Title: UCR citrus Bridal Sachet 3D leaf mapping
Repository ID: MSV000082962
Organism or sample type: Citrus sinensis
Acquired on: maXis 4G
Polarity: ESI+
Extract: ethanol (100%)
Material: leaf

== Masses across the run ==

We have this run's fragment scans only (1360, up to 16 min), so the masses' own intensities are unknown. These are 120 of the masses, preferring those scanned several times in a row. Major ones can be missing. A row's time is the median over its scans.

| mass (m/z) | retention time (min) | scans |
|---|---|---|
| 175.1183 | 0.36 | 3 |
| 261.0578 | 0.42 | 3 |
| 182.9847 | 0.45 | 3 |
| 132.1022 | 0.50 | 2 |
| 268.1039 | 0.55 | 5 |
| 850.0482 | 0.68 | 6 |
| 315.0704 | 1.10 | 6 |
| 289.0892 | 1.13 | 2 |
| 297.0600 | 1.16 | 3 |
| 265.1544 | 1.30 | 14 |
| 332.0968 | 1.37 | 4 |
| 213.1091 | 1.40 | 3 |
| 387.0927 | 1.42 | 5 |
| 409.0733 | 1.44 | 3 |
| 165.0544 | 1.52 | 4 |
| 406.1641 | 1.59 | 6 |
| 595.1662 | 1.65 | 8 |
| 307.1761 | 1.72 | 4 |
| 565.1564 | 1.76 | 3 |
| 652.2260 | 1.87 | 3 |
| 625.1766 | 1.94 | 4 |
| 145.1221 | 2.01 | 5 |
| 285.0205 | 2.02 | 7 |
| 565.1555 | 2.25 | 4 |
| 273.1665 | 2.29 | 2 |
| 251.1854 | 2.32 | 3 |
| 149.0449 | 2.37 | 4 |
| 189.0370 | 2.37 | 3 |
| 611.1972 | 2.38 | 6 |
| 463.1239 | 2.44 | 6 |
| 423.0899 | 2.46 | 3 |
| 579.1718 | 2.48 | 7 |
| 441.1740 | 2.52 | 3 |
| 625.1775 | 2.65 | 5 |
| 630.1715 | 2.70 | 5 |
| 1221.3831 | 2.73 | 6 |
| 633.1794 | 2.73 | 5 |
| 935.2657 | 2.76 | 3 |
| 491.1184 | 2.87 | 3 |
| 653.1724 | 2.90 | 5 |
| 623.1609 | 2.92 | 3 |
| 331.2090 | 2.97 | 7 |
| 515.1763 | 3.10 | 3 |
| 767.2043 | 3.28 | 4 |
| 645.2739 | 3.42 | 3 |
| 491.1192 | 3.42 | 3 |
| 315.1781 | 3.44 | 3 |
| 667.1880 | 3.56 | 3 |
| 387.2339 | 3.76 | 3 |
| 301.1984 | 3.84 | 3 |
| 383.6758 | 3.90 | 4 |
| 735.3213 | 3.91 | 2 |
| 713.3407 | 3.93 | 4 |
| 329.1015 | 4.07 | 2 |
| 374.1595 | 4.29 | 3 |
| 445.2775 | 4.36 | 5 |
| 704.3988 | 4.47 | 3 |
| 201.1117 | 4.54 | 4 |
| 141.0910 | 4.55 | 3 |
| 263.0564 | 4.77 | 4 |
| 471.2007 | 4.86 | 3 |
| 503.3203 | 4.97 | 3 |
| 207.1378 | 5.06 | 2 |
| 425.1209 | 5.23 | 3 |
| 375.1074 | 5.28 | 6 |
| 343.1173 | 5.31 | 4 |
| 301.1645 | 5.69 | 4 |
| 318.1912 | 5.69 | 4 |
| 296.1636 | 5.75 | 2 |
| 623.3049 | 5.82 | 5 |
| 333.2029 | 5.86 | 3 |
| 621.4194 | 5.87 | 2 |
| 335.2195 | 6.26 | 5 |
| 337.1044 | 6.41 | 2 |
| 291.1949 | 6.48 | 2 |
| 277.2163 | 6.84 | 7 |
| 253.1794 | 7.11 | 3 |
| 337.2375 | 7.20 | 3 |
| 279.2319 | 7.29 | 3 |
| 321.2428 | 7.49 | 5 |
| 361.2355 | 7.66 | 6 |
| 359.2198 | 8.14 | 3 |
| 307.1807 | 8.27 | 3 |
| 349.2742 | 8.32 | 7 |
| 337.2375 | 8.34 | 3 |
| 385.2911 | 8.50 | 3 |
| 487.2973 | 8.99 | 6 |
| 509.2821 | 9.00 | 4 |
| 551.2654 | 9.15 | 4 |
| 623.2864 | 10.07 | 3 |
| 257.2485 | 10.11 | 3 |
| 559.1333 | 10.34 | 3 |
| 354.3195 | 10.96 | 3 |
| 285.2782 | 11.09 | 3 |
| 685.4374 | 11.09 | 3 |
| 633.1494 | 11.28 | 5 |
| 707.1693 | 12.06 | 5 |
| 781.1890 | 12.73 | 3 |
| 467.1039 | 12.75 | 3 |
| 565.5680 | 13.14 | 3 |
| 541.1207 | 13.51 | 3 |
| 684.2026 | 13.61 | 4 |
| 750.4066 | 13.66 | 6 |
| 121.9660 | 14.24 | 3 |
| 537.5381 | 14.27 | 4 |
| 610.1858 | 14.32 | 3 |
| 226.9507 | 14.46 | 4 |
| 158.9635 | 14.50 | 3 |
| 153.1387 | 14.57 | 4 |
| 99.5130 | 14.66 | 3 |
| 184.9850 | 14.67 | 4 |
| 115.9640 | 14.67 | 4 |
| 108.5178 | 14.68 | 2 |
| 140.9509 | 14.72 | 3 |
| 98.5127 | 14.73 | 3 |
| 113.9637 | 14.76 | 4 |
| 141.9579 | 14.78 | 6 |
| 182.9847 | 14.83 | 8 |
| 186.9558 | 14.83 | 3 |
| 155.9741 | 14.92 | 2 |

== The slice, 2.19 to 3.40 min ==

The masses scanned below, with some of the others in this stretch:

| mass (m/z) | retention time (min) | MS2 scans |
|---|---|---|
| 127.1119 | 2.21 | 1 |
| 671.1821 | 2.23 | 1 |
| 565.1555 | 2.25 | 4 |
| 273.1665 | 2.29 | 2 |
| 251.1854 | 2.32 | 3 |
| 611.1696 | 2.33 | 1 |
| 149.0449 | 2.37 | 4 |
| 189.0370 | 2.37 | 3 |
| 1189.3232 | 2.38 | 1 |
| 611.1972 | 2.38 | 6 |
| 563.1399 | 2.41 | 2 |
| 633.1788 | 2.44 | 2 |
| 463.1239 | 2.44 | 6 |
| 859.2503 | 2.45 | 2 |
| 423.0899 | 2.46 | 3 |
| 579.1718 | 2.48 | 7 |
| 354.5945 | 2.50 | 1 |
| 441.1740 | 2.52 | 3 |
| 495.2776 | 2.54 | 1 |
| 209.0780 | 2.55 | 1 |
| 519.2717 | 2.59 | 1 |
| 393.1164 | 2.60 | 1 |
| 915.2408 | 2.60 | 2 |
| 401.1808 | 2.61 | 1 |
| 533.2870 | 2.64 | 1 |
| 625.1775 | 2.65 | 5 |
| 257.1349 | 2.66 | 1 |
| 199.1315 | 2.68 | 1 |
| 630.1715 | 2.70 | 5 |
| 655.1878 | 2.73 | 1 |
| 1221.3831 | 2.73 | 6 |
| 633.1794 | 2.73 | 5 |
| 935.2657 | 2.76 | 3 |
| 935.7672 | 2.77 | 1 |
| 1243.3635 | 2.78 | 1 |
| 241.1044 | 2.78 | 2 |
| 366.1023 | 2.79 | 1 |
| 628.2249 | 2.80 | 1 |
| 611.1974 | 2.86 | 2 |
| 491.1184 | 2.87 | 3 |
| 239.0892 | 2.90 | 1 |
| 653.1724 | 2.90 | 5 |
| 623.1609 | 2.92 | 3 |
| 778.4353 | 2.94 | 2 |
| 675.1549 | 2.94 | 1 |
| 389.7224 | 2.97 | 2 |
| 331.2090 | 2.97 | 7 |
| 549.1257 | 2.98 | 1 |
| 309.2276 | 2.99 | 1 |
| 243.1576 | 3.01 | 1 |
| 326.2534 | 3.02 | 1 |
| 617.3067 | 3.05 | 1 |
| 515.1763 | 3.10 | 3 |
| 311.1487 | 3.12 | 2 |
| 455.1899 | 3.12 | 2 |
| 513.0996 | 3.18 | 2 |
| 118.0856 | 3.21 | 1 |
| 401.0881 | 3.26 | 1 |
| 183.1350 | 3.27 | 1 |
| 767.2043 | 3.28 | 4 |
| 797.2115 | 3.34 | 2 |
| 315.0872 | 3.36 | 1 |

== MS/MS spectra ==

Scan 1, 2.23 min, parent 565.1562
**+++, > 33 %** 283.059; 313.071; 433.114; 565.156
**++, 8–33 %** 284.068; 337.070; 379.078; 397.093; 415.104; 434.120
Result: C26H29O14+; most likely C26H28O14 as [M+H]+. No structure assigned. (p = 0.98). Likely class: Flavonoids.
Possible structures for C26H28O14 [M+H]+ (probability):
Isovitexin 2''-O-arabinoside, O=c1cc(-c2ccc(O)cc2)oc2cc(O)c(C3OC(CO)C(O)C(O)C3OC3OCC(O)C(O)C3O)c(O)c12, p=0.10
O=c1cc(-c2ccc(O)cc2)oc2c(C3OC(CO)C(O)C(O)C3OC3OCC(O)C(O)C3O)c(O)cc(O)c12, p=0.06
O=c1cc(-c2ccc(O)cc2)oc2c(C3OC(CO)C(O)C(O)C3OC3OC(CO)C(O)C3O)c(O)cc(O)c12, p=0.04
none of these, p=0.80
Peaks:
m/z 565.156 precursor
m/z 433.114 C21H21O10+
m/z 337.070 C19H13O6+
m/z 313.071 C17H13O6+
m/z 283.059 C16H11O5+

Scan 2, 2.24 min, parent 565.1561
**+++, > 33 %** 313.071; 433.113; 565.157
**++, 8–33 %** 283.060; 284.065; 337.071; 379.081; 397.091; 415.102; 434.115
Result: C26H29O14+; most likely C26H28O14 as [M+H]+. No structure assigned. (p = 1.00). Likely class: Flavonoids.
Possible structures for C26H28O14 [M+H]+ (probability):
Isovitexin 2''-O-arabinoside, O=c1cc(-c2ccc(O)cc2)oc2cc(O)c(C3OC(CO)C(O)C(O)C3OC3OCC(O)C(O)C3O)c(O)c12, p=0.10
O=c1cc(-c2ccc(O)cc2)oc2c(C3OC(CO)C(O)C(O)C3OC3OCC(O)C(O)C3O)c(O)cc(O)c12, p=0.06
O=c1cc(-c2ccc(O)cc2)oc2c(C3OC(CO)C(O)C(O)C3OC3OC(CO)C(O)C3O)c(O)cc(O)c12, p=0.04
none of these, p=0.80
Peaks:
m/z 565.157 precursor
m/z 433.113 C21H21O10+
m/z 415.102 C21H19O9+
m/z 397.091 C21H17O8+
m/z 337.071 C19H13O6+
m/z 313.071 C17H13O6+
m/z 283.060 C16H11O5+

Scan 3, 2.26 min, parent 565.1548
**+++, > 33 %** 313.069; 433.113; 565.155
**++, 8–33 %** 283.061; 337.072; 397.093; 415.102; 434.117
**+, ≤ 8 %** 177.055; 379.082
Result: C26H29O14+; most likely C26H28O14 as [M+H]+. No structure assigned. (p = 1.00). Likely class: Flavonoids.
Possible structures for C26H28O14 [M+H]+ (probability):
Isovitexin 2''-O-arabinoside, O=c1cc(-c2ccc(O)cc2)oc2cc(O)c(C3OC(CO)C(O)C(O)C3OC3OCC(O)C(O)C3O)c(O)c12, p=0.10
O=c1cc(-c2ccc(O)cc2)oc2c(C3OC(CO)C(O)C(O)C3OC3OCC(O)C(O)C3O)c(O)cc(O)c12, p=0.06
O=c1cc(-c2ccc(O)cc2)oc2c(C3OC(CO)C(O)C(O)C3OC3OC(CO)C(O)C3O)c(O)cc(O)c12, p=0.04
none of these, p=0.80
Peaks:
m/z 565.155 precursor
m/z 433.113 C21H21O10+
m/z 415.102 C21H19O9+
m/z 379.082 C14H19O12+
m/z 313.069 C17H13O6+
m/z 283.061 C16H11O5+
m/z 177.055 C10H9O3+

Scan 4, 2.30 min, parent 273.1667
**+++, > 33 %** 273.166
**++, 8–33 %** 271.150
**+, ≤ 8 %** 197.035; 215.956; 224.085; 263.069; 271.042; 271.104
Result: Tentative composition C12H26NaO5+. This ion alone may not settle the call.

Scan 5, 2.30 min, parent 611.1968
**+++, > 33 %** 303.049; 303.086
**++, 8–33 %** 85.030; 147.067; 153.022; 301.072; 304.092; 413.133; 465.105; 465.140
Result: Likely Hesperidin, COc1ccc(C2CC(=O)c3c(O)cc(OC4OC(COC5OC(C)C(O)C(O)C5O)C(O)C(O)C4O)cc3O2)cc1O or a close isomer (C28H34O15, [M+H]+). (p = 0.82).
Possible structures for C28H34O15 [M+H]+ (probability):
Hesperidin, COc1ccc(C2CC(=O)c3c(O)cc(OC4OC(COC5OC(C)C(O)C(O)C5O)C(O)C(O)C4O)cc3O2)cc1O, p=0.44
Neohesperidin, COc1ccc(C2CC(=O)c3c(O)cc(OC4OC(CO)C(O)C(O)C4OC4OC(C)C(O)C(O)C4O)cc3O2)cc1O, p=0.05
none of these, p=0.51
Peaks:
m/z 465.140 C22H25O11+
m/z 465.105 C21H21O12+
m/z 413.133 C26H21O5+
m/z 303.086 C16H15O6+
m/z 303.049 C15H11O7+
m/z 301.072 C16H13O6+
m/z 85.030 C4H5O2+

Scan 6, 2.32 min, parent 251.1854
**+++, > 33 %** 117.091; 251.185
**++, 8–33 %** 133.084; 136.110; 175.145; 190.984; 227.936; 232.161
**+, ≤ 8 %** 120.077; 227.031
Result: C12H27O5+; most likely C12H26O5 as [M+H]+. No structure assigned. A better scan would help confirm this. (p = 0.70).
Possible structures for C12H26O5 [M+H]+ (probability):
Tetrapropylene glycol, CC(O)COC(C)COC(C)COC(C)CO, p=0.13
CC(O)COC(C)COCC(C)OCC(C)O, p=0.03
none of these, p=0.84
Peaks:
m/z 251.185 precursor
m/z 133.084 C6H13O3+
m/z 117.091 C6H13O2+

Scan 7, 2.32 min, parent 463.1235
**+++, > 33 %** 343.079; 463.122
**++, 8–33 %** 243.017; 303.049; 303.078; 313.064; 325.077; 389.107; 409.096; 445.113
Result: The ion is C22H23O11+. A better scan would help confirm this.

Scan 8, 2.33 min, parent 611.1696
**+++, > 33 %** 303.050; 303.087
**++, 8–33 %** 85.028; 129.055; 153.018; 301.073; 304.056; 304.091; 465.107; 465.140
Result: Mass differences fit C6H10O4 to 465.107.

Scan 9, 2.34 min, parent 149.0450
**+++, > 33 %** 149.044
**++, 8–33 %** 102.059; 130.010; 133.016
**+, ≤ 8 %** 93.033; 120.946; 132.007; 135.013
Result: Tentative composition C5H9O5+. A better scan would help confirm this.

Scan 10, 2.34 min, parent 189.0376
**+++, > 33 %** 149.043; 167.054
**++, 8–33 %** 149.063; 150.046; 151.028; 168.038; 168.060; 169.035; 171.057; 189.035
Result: Likely siloxane background ion. (p = 0.95)

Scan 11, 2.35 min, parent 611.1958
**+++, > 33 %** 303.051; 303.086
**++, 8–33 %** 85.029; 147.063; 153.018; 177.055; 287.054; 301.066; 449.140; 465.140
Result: Level 3: C28H34O15 | [M+H]+ | Hesperidin or isomer | COc1ccc(C2CC(=O)c3c(O)cc(OC4OC(COC5OC(C)C(O)C(O)C5O)C(O)C(O)C4O)cc3O2)cc1O Ambiguous: 7-[(2-O-alpha-L-Rhamnopyranosyl-beta-D-glucopyranosyl)oxy]-4',5-dihydroxy-3'-methoxyflavanone (COc1cc(C2CC(=O)c3c(O)cc(OC4OC(CO)C(O)C(O)C4OC4OC(C)C(O)C(O)C4O)cc3O2)ccc1O) fits too. Compound class: Phenylpropanoids and polyketides / Flavonoids.
Peaks:
m/z 465.140 C22H25O11+
m/z 449.140 C22H25O10+
m/z 303.086 C16H15O6+
m/z 177.055 C10H9O3+
m/z 153.018 C7H5O4+
m/z 85.029 C4H5O2+

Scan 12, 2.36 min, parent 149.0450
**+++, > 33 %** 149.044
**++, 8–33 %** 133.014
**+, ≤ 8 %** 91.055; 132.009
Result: Tentative composition C5H9O5+. A better scan would help confirm this. (p = 0.83).
Possible structures for C5H8O5 [M+H]+ (probability):
Ribono-1,4-lactone, O=C1OC(CO)C(O)C1O, p=0.13
none of these, p=0.87
Peaks:
m/z 149.044 precursor
m/z 133.014 C4H5O5+ (loss of CH4)

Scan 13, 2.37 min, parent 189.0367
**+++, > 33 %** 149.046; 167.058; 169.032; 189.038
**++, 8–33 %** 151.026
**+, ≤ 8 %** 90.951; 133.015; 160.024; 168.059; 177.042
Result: Likely siloxane background ion. (p = 0.95)

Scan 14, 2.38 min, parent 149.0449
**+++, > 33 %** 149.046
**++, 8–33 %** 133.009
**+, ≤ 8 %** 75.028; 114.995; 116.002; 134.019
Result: Tentative composition C6H13S2+.

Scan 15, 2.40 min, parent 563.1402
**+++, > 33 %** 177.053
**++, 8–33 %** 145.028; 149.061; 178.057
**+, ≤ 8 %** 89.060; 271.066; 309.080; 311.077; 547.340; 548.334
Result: Tentative composition C26H27O14+. (p = 0.82).
Possible structures for C26H26O14 [M+H]+ (probability):
COc1cc(C=CC(=O)OC(C(=O)O)C(O)C(OC(=O)C=Cc2ccc(O)c(OC)c2)C(O)C(=O)O)ccc1O, p=0.26
COc1cc(C=CC(=O)OC(C(=O)O)C(O)C(O)C(OC(=O)C=Cc2ccc(O)c(OC)c2)C(=O)O)ccc1O (in silico), p=0.09
none of these, p=0.65
Peaks:
m/z 177.053 C10H9O3+
m/z 149.061 C9H9O2+
m/z 145.028 C9H5O2+
m/z 89.060 C4H9O2+

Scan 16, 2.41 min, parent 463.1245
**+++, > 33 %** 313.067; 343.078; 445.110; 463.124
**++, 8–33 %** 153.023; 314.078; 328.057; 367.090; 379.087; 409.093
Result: Tentative composition C22H23O11+. (p = 0.58). Likely class: Flavonoids. Possibly formed in the source.
Peaks:
m/z 463.124 precursor
m/z 445.110 C22H21O10+ (loss of H2O)
m/z 409.093 C22H17O8+ (loss of 3 H2O)
m/z 343.078 C18H15O7+
m/z 313.067 C17H13O6+

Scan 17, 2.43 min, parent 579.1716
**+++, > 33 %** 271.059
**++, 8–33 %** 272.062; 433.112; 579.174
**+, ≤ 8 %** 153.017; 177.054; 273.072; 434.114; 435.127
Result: [M+H]+ of C27H30O14; a weak lead is Isorhoifolin, CC1OC(OCC2OC(Oc3cc(O)c4c(=O)cc(-c5ccc(O)cc5)oc4c3)C(O)C(O)C2O)C(O)C(O)C1O or something close to it. (p = 0.67).
Peaks:
m/z 579.174 precursor
m/z 433.112 C21H21O10+
m/z 271.059 C15H11O5+
m/z 153.017 C7H5O4+

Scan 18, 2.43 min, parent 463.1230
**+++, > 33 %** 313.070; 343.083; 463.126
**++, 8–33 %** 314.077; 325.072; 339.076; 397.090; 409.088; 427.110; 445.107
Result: The ion is C22H23O11+. (p = 0.91).
Peaks:
m/z 463.126 precursor
m/z 445.107 C22H21O10+ (loss of H2O)
m/z 409.088 C22H17O8+ (loss of 3 H2O)
m/z 397.090 C21H17O8+
m/z 343.083 C18H15O7+
m/z 325.072 C18H13O6+
m/z 313.070 C17H13O6+

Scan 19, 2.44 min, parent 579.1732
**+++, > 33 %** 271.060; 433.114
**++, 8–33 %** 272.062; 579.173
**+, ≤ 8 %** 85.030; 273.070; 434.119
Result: [M+H]+ of C27H30O14; a weak lead is Isorhoifolin, CC1OC(OCC2OC(Oc3cc(O)c4c(=O)cc(-c5ccc(O)cc5)oc4c3)C(O)C(O)C2O)C(O)C(O)C1O or something close to it. (p = 0.68).
Peaks:
m/z 579.173 precursor
m/z 433.114 C21H21O10+
m/z 271.060 C15H11O5+

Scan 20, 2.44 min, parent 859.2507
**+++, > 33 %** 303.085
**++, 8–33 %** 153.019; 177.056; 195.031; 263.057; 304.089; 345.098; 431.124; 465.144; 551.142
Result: C37H47O23+; most likely C37H46O23 as [M+H]+. No structure assigned. (p = 0.80).
Peaks:
m/z 431.124 C29H19O4+
m/z 345.098 C18H17O7+
m/z 303.085 C16H15O6+
m/z 263.057 C6H15O11+
m/z 153.019 C7H5O4+

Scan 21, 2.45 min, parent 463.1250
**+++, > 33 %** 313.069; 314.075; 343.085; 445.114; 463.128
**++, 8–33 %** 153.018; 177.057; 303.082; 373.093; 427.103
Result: Mass differences fit H2O to 445.114, 2 H2O to 427.103. Formula candidates: C21H24N2O8P+, score 0.35.

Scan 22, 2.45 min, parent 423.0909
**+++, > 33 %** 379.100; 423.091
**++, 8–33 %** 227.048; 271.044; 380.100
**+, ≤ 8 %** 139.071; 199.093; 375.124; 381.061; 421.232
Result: Tentative composition C17H20NaO11+. A better scan would help confirm this. (p = 0.80).
Peaks:
m/z 423.091 precursor
m/z 379.100 C16H20NaO9+ (loss of CO2)
m/z 271.044 C11H11O8+
m/z 139.071 C6H12NaO2+

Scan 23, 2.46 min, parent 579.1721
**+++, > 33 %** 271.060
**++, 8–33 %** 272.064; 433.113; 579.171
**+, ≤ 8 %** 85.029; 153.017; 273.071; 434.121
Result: [M+H]+ of C27H30O14; a weak lead is Isorhoifolin, CC1OC(OCC2OC(Oc3cc(O)c4c(=O)cc(-c5ccc(O)cc5)oc4c3)C(O)C(O)C2O)C(O)C(O)C1O or something close to it. (p = 0.68).
Peaks:
m/z 579.171 precursor
m/z 433.113 C21H21O10+
m/z 271.060 C15H11O5+

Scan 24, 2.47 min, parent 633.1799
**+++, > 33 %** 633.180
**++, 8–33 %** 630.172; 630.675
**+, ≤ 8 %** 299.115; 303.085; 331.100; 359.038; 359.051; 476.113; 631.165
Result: Elutes with scan 5, and together they fit one molecule, C28H34O15, as [M+H]+ there and [M+Na]+ here. So this ion is probably C28H34NaO15+.

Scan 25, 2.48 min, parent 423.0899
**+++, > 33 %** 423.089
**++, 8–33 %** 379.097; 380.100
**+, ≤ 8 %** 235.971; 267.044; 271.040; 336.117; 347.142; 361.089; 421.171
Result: C17H20NaO11+; most likely C17H20O11 as [M+Na]+. No structure assigned. A better scan would help confirm this. (p = 0.78).
Peaks:
m/z 423.089 precursor
m/z 379.097 C16H20NaO9+ (loss of CO2)
m/z 361.089 C16H18NaO8+ (loss of CH2O3)
m/z 271.040 C9H12NaO8+
m/z 267.044 C10H12NaO7+

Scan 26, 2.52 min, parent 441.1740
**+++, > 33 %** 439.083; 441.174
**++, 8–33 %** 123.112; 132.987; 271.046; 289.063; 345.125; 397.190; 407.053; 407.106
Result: Tentative composition C19H30NaO10+. A better scan would help confirm this. Much of the strong signal is not assigned to this ion.

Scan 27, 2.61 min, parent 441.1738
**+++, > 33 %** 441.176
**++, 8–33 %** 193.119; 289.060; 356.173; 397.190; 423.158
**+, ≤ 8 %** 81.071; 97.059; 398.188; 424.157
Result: Tentative composition C19H30NaO10+. A better scan would help confirm this.

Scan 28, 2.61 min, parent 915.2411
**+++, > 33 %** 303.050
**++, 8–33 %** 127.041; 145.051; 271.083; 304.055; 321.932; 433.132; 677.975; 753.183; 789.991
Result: C39H47O25+; most likely C39H50O27 as [M+H-2H2O]+. No structure assigned. (p = 0.75).
Peaks:
m/z 753.183 C33H37O20+
m/z 433.132 C18H25O12+
m/z 303.050 C15H11O7+
m/z 271.083 C12H15O7+

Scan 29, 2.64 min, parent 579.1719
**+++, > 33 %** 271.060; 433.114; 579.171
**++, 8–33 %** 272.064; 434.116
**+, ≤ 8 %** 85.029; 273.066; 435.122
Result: [M+H]+ of C27H30O14; a weak lead is Isorhoifolin, CC1OC(OCC2OC(Oc3cc(O)c4c(=O)cc(-c5ccc(O)cc5)oc4c3)C(O)C(O)C2O)C(O)C(O)C1O or something close to it. (p = 0.68).
Peaks:
m/z 579.171 precursor
m/z 433.114 C21H21O10+
m/z 271.060 C15H11O5+

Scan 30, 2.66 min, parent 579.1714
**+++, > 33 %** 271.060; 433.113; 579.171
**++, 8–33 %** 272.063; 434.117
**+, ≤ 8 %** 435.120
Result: [M+H]+ of C27H30O14; a weak lead is Isorhoifolin, CC1OC(OCC2OC(Oc3cc(O)c4c(=O)cc(-c5ccc(O)cc5)oc4c3)C(O)C(O)C2O)C(O)C(O)C1O or something close to it. (p = 0.68).
Peaks:
m/z 579.171 precursor
m/z 433.113 C21H21O10+
m/z 271.060 C15H11O5+

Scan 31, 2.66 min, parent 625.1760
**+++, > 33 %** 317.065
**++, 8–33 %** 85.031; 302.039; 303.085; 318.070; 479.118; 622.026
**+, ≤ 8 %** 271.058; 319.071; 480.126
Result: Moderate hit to isorhamnetin-3-O-rutinoside, COc1cc(-c2oc3cc(O)cc(O)c3c(=O)c2OC2OC(COC3OC(C)C(O)C(O)C3O)C(O)C(O)C2O)ccc1O; C28H32O16 as [M+H]+. The formula is firmer than the structure. The spectrum does not separate it from Isorhamnetin 3-O-neohesperidoside (COc1cc(-c2oc3cc(O)cc(O)c3c(=O)c2OC2OC(CO)C(O)C(O)C2OC2OC(C)C(O)C(O)C2O)ccc1O). Compound class: Phenylpropanoids and polyketides > Flavonoids.
Peaks:
m/z 479.118 C22H23O12+
m/z 317.065 C16H13O7+

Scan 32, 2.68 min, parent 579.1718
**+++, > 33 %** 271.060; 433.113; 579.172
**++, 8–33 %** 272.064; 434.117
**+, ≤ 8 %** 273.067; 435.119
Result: [M+H]+ of C27H30O14; a weak lead is Isorhoifolin, CC1OC(OCC2OC(Oc3cc(O)c4c(=O)cc(-c5ccc(O)cc5)oc4c3)C(O)C(O)C2O)C(O)C(O)C1O or something close to it. (p = 0.68).
Peaks:
m/z 579.172 precursor
m/z 433.113 C21H21O10+
m/z 271.060 C15H11O5+

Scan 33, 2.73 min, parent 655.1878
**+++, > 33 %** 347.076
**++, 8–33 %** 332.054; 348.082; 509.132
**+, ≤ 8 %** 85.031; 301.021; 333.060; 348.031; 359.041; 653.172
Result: The ion is C29H35O17+. (p = 1.00). Likely class: Flavonoids.
Peaks:
m/z 509.132 C23H25O13+
m/z 347.076 C17H15O8+

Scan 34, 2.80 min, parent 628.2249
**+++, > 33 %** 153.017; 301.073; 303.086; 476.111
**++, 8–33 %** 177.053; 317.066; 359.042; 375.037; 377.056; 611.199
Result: Hesperidin, COc1ccc(C2CC(=O)c3c(O)cc(OC4OC(COC5OC(C)C(O)C(O)C5O)C(O)C(O)C4O)cc3O2)cc1O or a close isomer (C28H34O15, [M+NH4]+). (p = 0.95).
Peaks:
m/z 611.199 C28H35O15+ (loss of NH3)
m/z 377.056 C10H17O15+
m/z 375.037 C10H15O15+
m/z 359.042 C10H15O14+
m/z 317.066 C16H13O7+
m/z 303.086 C16H15O6+
m/z 301.073 C9H17O11+
m/z 177.053 C10H9O3+
m/z 153.017 C7H5O4+

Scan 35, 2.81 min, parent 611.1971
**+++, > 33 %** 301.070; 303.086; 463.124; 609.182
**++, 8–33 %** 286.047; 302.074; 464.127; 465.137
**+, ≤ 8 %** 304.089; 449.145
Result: Appears at about the same time as scan 34, and together they fit one molecule, C28H34O15, as [M+NH4]+ there and [M+H]+ here. Likely Hesperidin, COc1ccc(C2CC(=O)c3c(O)cc(OC4OC(COC5OC(C)C(O)C(O)C5O)C(O)C(O)C4O)cc3O2)cc1O or a close isomer (C28H34O15, [M+H]+). (p = 0.82). Likely class: Flavonoids.
Possible structures for C28H34O15 [M+H]+ (probability):
Hesperidin, COc1ccc(C2CC(=O)c3c(O)cc(OC4OC(COC5OC(C)C(O)C(O)C5O)C(O)C(O)C4O)cc3O2)cc1O, p=0.35
Neohesperidin, COc1ccc(C2CC(=O)c3c(O)cc(OC4OC(CO)C(O)C(O)C4OC4OC(C)C(O)C(O)C4O)cc3O2)cc1O, p=0.04
Clematin, COc1cc(C2CC(=O)c3c(O)cc(OC4OC(COC5OC(C)C(O)C(O)C5O)C(O)C(O)C4O)cc3O2)ccc1O, p=0.04
COc1ccc(C=CC(=O)c2c(O)cc(OC3OC(CO)C(O)C(O)C3OC3OC(C)C(O)C(O)C3O)cc2O)cc1O, p=0.04
none of these, p=0.53
Peaks:
m/z 465.137 C22H25O11+
m/z 463.124 C22H23O11+
m/z 449.145 C22H25O10+
m/z 303.086 C16H15O6+
m/z 301.070 C16H13O6+

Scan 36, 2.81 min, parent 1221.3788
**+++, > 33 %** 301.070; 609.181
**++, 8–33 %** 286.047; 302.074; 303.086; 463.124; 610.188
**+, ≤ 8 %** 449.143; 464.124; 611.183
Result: Comes out with scan 34, and the two masses fit one molecule, C28H34O15, as [M+NH4]+ there and [2M+H]+ here. That would make the ion C56H69O30+.
Peaks:
m/z 303.086 C16H15O6+
m/z 301.070 C16H13O6+

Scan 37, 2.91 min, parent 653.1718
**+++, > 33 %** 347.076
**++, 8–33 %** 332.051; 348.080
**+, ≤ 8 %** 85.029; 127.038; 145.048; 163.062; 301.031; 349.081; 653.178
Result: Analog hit: Spinacetin 3-gentiobioside | COc1cc(-c2oc3cc(O)c(OC)c(O)c3c(=O)c2OC2OC(COC3OC(CO)C(O)C(O)C3O)C(O)C(O)C2O)ccc1O | [M+H]+ | delta -18.0106 | -H2O. That gives C29H33O17+. Treat the relationship as a lead only.
Peaks:
m/z 347.076 C17H15O8+
m/z 145.048 C6H9O4+
m/z 127.038 C6H7O3+
m/z 85.029 C4H5O2+

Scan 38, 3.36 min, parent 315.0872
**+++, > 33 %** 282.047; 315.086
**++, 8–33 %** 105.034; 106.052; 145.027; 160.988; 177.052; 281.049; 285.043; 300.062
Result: C17H15O6+; most likely C17H14O6 as [M+H]+. No structure assigned. Much of the strong signal is not assigned to this ion.

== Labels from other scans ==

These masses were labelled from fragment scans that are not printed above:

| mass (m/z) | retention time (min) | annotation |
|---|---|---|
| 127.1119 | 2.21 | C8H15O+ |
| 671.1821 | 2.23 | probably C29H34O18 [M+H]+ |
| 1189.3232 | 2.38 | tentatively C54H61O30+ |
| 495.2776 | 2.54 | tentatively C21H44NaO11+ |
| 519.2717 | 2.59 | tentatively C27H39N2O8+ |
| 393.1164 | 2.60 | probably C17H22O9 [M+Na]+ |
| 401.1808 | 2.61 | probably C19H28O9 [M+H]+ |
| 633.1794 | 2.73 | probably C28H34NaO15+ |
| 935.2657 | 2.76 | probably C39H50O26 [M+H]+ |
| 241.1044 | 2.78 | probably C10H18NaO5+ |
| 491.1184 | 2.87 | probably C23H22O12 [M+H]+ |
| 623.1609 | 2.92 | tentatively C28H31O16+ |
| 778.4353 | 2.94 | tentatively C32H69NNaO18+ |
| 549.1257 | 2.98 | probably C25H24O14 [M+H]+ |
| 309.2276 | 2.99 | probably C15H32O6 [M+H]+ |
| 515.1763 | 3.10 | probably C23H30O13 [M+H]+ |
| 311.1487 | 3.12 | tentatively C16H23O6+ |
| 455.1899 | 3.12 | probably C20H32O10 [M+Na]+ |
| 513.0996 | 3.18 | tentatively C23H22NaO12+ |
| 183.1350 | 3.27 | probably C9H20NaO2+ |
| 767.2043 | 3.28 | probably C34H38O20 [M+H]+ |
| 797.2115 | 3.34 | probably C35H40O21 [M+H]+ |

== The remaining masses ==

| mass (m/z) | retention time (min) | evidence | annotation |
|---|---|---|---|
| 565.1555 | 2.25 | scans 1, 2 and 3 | probably C26H28O14 [M+H]+ |
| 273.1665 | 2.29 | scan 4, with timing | probably [M+Na]+ of the molecule that gives 251.1854 (C12H26O5) |
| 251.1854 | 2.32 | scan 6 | probably C12H26O5 [M+H]+ |
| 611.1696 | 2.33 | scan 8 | no label |
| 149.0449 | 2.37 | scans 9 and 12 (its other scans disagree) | tentatively C5H9O5+ |
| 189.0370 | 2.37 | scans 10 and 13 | probably a siloxane background ion |
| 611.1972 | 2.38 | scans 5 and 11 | likely Hesperidin or an isomer, C28H34O15 [M+H]+ |
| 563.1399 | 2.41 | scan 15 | tentatively C26H27O14+ |
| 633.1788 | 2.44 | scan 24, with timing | probably [M+Na]+ of the molecule that gives 611.1972 (likely Hesperidin or an isomer) |
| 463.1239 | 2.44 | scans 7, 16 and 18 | probably C22H23O11+ |
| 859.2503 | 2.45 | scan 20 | probably C37H46O23 [M+H]+ |
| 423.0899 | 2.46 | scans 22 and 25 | probably C17H20O11 [M+Na]+ |
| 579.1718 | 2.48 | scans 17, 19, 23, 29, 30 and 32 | tentatively Isorhoifolin or an isomer, C27H30O14 [M+H]+ |
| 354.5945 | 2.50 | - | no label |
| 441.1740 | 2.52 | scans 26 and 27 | tentatively C19H30NaO10+ (the spectrum may be mixed) |
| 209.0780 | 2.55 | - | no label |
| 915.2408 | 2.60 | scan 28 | probably C39H50O27 [M+H-2H2O]+ |
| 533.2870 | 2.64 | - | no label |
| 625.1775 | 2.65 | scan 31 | tentatively isorhamnetin-3-O-rutinoside or an isomer, C28H32O16 [M+H]+ |
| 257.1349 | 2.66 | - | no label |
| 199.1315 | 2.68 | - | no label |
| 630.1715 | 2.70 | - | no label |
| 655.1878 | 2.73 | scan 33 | C29H35O17+ |
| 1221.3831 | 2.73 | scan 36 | C56H69O30+ |
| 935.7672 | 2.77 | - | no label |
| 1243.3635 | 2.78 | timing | probably [2M+Na]+ of the molecule that gives 611.1974 (likely Hesperidin or an isomer) |
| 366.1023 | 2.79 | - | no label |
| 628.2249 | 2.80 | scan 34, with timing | probably [M+NH4]+ of the molecule that gives 611.1974 (likely Hesperidin or an isomer) |
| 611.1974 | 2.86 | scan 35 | likely Hesperidin or an isomer, C28H34O15 [M+H]+ |
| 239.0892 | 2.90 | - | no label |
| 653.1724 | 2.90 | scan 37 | C29H33O17+ |
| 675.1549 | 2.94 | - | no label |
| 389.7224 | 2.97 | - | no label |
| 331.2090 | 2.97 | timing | probably [M+Na]+ of the molecule that gives 309.2276 (C15H32O6) |
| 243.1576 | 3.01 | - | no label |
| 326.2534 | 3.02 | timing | probably [M+NH4]+ of the molecule that gives 309.2276 (C15H32O6) |
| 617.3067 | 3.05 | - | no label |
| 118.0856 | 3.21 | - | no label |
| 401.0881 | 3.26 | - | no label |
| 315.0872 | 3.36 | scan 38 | probably C17H14O6 [M+H]+ (the spectrum may be mixed) |

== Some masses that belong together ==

- At 2.32 min, 2 masses probably come from one molecule, C12H26O5: 251.1854 [M+H]+ and 273.1665 [M+Na]+.
- At 2.38 min, 2 masses probably come from one molecule, likely Hesperidin or an isomer (C28H34O15): 611.1972 [M+H]+ and 633.1788 [M+Na]+.
- At 2.86 min, 3 masses probably come from one molecule, likely Hesperidin or an isomer (C28H34O15): 611.1974 [M+H]+, 628.2249 [M+NH4]+ and 1243.3635 [2M+Na]+.
- At 2.99 min, 3 masses probably come from one molecule, C15H32O6: 309.2276 [M+H]+, 331.2090 [M+Na]+ and 326.2534 [M+NH4]+.